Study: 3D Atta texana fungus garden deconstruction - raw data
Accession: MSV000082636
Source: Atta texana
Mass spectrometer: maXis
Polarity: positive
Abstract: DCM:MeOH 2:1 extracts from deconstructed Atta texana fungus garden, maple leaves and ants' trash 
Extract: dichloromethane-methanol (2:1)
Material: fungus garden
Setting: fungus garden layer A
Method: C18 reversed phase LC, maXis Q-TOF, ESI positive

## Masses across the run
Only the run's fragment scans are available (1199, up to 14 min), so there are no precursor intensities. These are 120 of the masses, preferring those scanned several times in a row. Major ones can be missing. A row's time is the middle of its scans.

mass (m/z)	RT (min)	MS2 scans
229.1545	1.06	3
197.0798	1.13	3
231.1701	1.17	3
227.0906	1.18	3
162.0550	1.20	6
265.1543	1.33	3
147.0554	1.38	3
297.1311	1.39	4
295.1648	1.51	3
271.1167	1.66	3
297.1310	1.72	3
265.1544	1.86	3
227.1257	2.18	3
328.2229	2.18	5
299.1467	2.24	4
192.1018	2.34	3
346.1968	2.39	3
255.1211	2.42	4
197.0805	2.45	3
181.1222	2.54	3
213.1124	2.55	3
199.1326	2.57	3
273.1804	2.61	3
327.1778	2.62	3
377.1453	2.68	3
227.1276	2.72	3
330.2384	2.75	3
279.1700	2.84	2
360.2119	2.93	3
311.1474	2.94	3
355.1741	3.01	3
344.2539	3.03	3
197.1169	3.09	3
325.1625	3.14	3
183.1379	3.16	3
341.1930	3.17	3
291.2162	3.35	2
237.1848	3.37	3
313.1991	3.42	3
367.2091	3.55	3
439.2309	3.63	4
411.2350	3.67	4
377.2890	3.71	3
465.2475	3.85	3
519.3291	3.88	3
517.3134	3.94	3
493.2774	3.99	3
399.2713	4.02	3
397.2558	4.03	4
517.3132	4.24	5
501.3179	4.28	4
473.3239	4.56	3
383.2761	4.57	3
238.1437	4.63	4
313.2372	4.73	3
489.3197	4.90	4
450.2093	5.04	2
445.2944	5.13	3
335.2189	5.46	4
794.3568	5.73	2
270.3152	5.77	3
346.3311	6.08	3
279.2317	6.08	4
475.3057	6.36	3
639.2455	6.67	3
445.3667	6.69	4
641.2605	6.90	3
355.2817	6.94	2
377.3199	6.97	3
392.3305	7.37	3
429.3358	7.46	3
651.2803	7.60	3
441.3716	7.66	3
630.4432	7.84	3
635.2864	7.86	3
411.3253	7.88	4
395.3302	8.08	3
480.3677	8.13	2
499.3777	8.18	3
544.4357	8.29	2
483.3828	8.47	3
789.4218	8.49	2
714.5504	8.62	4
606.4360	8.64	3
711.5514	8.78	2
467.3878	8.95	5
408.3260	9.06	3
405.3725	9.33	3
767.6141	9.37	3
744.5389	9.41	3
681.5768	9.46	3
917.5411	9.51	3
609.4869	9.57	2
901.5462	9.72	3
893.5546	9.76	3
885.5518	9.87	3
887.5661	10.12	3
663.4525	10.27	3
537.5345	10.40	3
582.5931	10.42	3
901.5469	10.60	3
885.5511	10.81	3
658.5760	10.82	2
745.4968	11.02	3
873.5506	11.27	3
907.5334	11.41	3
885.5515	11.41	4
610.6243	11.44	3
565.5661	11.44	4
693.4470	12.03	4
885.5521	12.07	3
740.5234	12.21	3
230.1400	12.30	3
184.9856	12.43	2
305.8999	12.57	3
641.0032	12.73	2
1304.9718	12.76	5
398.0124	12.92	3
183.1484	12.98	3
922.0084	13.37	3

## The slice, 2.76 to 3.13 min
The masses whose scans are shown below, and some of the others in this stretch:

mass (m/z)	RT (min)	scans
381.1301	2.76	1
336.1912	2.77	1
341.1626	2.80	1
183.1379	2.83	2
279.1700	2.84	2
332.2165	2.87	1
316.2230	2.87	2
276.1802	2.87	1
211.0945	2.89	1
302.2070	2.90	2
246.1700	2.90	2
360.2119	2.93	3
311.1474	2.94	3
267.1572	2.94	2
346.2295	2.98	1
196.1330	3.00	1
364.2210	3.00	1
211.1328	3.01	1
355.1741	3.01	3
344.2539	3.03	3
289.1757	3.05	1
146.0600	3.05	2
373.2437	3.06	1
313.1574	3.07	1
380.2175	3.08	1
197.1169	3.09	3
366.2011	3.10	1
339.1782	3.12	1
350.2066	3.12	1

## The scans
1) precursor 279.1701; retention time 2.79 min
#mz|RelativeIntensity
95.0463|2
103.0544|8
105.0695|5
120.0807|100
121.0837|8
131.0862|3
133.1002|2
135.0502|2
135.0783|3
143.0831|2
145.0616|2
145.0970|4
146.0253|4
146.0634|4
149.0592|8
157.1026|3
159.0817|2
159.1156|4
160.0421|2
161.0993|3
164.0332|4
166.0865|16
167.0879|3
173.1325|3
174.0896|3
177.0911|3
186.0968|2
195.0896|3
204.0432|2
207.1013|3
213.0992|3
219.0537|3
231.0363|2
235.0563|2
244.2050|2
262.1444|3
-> Assigned ions: 166.0865 C9H12NO2+, 149.0592 C9H9O2+, 120.0807 C8H10N+, 103.0544 C8H7+. C15H23N2O3+; most likely C15H22N2O3 as [M+H]+. No structure assigned. Confidence 0.96. Likely class: Carboxylic acids and derivatives.
Structure candidates for C15H22N2O3 [M+H]+, most likely first: 2-(pentylcarbamoylamino)-3-phenylpropanoic acid, CCCCCNC(=O)NC(Cc1ccccc1)C(=O)O (0.06); 2-(6-aminohexanoylamino)-3-phenylpropanoic acid, NCCCCCC(=O)NC(Cc1ccccc1)C(=O)O (in silico) (0.04); 2-(pentan-3-ylcarbamoylamino)-3-phenylpropanoic acid, CCC(CC)NC(=O)NC(Cc1ccccc1)C(=O)O (0.03); none of these (0.87)

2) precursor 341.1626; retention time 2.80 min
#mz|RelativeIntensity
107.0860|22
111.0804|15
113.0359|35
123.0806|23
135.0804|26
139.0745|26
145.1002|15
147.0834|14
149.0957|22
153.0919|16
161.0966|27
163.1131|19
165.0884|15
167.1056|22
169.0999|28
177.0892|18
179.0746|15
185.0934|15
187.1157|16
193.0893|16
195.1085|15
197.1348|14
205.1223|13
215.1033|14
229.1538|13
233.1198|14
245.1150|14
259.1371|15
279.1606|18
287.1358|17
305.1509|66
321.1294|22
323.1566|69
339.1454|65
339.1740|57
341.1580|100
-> Fragments with one fitting formula: 135.0804 C9H11O+, 123.0806 C8H11O+, 111.0804 C7H11O+, 107.0860 C8H11+.

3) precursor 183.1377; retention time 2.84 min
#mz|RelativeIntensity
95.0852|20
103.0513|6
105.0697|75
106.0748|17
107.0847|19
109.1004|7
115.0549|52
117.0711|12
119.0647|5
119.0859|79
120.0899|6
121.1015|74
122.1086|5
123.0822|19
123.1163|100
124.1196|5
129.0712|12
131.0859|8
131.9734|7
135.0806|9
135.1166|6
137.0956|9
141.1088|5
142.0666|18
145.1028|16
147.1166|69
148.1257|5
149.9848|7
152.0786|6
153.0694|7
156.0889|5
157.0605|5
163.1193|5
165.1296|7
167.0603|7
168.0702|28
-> Assigned product ions: 147.1166 C11H15+, 123.1163 C9H15+, 119.0859 C9H11+, 105.0697 C8H9+. Composition C11H19O2+; not identified further. Confidence 1.00.

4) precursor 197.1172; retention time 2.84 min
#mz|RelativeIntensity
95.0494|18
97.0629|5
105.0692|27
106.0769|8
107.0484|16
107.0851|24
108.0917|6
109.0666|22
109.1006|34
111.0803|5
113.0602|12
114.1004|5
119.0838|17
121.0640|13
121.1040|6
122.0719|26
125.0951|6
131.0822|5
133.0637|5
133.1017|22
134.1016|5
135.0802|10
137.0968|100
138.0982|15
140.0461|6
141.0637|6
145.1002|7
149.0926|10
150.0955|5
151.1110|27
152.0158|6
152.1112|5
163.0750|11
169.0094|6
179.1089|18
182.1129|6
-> Assigned product ions: 137.0968 C9H13O+, 109.1006 C8H13+. Composition C11H17O3+; not identified further. Confidence 0.99.

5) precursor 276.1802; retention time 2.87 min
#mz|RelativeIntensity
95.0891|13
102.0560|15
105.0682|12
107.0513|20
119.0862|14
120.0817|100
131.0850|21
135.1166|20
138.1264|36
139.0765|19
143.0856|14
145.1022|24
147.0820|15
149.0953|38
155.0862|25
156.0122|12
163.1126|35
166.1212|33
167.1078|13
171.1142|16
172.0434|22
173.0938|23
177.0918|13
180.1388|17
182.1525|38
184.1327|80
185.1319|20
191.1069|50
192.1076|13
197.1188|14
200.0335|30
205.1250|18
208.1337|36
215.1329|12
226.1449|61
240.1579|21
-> Fragments: 191.1069 C12H15O2+, 184.1327 C10H18NO2+. Best ion formula, uncertain: C13H26NO5+.

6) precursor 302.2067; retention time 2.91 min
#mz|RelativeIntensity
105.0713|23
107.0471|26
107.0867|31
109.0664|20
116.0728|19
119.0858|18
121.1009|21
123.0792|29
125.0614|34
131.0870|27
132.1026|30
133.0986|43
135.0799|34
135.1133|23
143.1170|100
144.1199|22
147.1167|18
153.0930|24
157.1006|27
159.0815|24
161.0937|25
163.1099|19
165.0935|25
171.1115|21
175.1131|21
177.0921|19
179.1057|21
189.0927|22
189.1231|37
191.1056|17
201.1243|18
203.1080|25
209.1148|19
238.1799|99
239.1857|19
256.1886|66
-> Best ion formula, uncertain: C14H28N3O4+. A better scan would help confirm this.

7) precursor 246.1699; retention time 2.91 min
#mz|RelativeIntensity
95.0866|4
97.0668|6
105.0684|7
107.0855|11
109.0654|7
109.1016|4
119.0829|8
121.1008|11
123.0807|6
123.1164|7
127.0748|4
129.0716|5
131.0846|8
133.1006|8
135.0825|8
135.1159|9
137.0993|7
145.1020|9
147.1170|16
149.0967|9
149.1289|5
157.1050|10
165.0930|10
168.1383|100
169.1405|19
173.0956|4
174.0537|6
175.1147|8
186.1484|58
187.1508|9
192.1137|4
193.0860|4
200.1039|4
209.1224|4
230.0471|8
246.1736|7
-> Neutral losses: C2H4O2 to 186.1484. Peaks explained: 186.1484 C10H20NO2+, 168.1383 C10H18NO+, 147.1170 C11H15+, 107.0855 C8H11+. Best ion formula, uncertain: C12H24NO4+. Confidence 0.80.

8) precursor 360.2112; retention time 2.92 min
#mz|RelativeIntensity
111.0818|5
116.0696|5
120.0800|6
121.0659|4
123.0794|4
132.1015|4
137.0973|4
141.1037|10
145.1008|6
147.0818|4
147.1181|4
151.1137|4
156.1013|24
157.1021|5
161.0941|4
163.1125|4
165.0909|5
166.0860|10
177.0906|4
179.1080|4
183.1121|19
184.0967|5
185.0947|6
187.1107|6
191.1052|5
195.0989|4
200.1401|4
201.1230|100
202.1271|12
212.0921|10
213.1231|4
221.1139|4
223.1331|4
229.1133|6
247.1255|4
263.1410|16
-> Assigned product ions: 201.1230 C9H17N2O3+, 183.1121 C9H15N2O2+, 166.0860 C9H12NO2+, 156.1013 C8H14NO2+. C16H30N3O6+; most likely C16H29N3O6 as [M+H]+. No structure assigned. Confidence 0.71.

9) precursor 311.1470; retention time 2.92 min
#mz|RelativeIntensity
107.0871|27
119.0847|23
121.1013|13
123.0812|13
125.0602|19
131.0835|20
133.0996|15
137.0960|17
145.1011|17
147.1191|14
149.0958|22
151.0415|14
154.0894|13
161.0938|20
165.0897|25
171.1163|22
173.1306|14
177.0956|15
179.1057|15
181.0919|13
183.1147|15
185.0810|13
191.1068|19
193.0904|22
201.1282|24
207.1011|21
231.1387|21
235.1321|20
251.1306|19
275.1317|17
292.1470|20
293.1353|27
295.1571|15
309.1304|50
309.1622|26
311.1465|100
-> Neutral losses: C5H8O4 to 179.1057, C6H10O4 to 165.0897, C6H12O6 to 131.0835. Fragments with one fitting formula: 171.1163 C13H15+, 137.0960 C9H13O+, 125.0602 C7H9O2+, 119.0847 C9H11+.

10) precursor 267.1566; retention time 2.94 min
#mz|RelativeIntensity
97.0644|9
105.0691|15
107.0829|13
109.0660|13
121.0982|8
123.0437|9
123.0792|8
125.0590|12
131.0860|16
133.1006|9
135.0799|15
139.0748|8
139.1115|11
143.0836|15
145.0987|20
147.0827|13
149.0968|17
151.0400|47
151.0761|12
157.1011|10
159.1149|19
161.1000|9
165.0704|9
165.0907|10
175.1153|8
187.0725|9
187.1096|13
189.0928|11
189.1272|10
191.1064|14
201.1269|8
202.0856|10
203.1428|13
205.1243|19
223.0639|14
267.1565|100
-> Fragments with one fitting formula: 105.0691 C8H9+.

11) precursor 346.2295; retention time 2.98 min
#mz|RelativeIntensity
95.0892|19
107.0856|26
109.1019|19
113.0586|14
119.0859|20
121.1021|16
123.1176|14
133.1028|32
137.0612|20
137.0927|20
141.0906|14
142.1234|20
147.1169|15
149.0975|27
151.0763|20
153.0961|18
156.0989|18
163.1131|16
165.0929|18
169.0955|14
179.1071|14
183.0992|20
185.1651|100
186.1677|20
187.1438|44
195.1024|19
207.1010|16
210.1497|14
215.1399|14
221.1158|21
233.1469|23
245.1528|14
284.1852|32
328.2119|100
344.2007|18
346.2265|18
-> Fragments with one fitting formula: 147.1169 C11H15+, 119.0859 C9H11+, 107.0856 C8H11+.

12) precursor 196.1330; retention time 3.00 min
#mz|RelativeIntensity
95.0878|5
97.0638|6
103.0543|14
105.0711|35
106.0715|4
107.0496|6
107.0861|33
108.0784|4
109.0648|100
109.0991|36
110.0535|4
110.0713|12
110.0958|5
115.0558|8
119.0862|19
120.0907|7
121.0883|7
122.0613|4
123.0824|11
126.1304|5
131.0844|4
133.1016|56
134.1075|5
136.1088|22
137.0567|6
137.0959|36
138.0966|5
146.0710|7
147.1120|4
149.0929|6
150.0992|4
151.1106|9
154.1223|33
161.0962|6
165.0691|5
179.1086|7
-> Assigned product ions: 137.0959 C9H13O+, 109.0648 C7H9O+, 107.0861 C8H11+. Composition C11H18NO2+; not identified further. Confidence 1.00.

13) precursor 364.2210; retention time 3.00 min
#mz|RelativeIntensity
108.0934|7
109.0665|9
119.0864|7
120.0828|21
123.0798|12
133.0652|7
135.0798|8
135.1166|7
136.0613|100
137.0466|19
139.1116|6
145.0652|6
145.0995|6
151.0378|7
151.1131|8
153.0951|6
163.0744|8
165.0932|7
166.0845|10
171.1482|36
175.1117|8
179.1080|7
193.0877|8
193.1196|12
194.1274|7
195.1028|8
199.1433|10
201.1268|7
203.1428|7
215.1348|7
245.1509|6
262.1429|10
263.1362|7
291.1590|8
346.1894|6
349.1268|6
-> Fragments with one fitting formula: 139.1116 C9H15O+, 135.1166 C10H15+.

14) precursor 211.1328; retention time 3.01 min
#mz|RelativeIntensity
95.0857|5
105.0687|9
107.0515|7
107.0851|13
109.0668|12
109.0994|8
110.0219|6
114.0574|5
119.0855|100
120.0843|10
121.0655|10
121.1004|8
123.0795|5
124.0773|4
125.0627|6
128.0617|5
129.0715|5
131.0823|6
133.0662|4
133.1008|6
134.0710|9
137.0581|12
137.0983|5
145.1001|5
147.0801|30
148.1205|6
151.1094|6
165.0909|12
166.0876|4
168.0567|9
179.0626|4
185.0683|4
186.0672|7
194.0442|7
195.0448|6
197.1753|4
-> Assigned ions: 147.0801 C10H11O+, 119.0855 C9H11+. Composition C12H19O3+; not identified further. Confidence 0.99.

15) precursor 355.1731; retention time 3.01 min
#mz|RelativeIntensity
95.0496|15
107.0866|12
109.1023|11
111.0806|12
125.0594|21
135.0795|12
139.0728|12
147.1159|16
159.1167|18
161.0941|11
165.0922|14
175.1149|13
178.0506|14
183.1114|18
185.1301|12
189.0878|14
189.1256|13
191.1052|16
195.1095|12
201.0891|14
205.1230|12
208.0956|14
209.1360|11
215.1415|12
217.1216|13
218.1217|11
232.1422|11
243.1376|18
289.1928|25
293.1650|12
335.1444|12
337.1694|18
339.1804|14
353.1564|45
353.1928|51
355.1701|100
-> Fragments with one fitting formula: 159.1167 C12H15+, 147.1159 C11H15+, 111.0806 C7H11O+, 95.0496 C6H7O+.

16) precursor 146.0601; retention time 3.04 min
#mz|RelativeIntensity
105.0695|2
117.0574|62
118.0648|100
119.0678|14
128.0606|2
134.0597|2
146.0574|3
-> Composition C9H8NO+; not identified further. Confidence 1.00.

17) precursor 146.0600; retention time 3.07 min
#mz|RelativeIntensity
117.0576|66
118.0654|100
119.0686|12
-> Composition C9H8NO+; not identified further. Confidence 1.00.

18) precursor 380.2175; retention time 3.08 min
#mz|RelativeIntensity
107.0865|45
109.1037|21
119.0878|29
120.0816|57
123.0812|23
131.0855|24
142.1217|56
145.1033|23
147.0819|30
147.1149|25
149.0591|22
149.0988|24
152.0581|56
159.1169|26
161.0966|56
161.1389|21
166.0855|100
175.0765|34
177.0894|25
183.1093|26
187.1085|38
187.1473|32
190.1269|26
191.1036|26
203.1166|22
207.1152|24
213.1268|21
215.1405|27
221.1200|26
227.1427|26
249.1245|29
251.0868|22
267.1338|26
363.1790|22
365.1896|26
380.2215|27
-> Fragments with one fitting formula: 161.1389 C6H17N4O+, 159.1169 C12H15+, 131.0855 C10H11+, 123.0812 C8H11O+.

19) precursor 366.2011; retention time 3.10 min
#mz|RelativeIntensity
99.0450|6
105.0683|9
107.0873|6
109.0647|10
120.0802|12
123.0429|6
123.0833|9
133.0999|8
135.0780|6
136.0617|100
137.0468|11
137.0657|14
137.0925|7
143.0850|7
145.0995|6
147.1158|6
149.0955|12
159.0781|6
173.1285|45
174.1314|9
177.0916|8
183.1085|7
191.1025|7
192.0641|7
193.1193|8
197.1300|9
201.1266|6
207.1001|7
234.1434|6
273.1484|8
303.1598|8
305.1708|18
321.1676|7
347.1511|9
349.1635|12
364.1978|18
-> Fragments with one fitting formula: 173.1285 C8H17N2O2+, 143.0850 C11H11+, 136.0617 C5H6N5+, 120.0802 C8H10N+, 109.0647 C7H9O+. Commonly read as 136.0617 (protonated adenine), though other structures fit.

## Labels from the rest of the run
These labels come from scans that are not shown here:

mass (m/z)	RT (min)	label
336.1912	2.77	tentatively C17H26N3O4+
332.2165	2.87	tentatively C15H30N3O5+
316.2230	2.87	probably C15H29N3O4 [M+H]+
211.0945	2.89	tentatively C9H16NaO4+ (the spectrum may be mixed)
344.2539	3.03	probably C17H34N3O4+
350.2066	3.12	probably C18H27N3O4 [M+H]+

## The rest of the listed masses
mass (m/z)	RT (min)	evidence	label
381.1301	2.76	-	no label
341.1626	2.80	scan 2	no label
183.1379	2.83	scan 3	C11H19O2+
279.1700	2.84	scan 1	probably C15H22N2O3 [M+H]+
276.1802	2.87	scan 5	tentatively C13H26NO5+
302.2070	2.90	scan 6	tentatively C14H28N3O4+
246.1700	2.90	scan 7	tentatively C12H24NO4+
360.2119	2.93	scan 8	probably C16H29N3O6 [M+H]+
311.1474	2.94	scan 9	no label
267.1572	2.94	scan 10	no label
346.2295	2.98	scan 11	no label
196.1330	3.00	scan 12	C11H18NO2+
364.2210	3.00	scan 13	no label
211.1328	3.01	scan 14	C12H19O3+
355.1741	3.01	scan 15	no label
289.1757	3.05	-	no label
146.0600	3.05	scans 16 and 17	C9H8NO+
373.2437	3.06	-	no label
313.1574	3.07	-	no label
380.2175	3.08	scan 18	no label
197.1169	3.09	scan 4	C11H17O3+
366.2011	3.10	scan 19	no label
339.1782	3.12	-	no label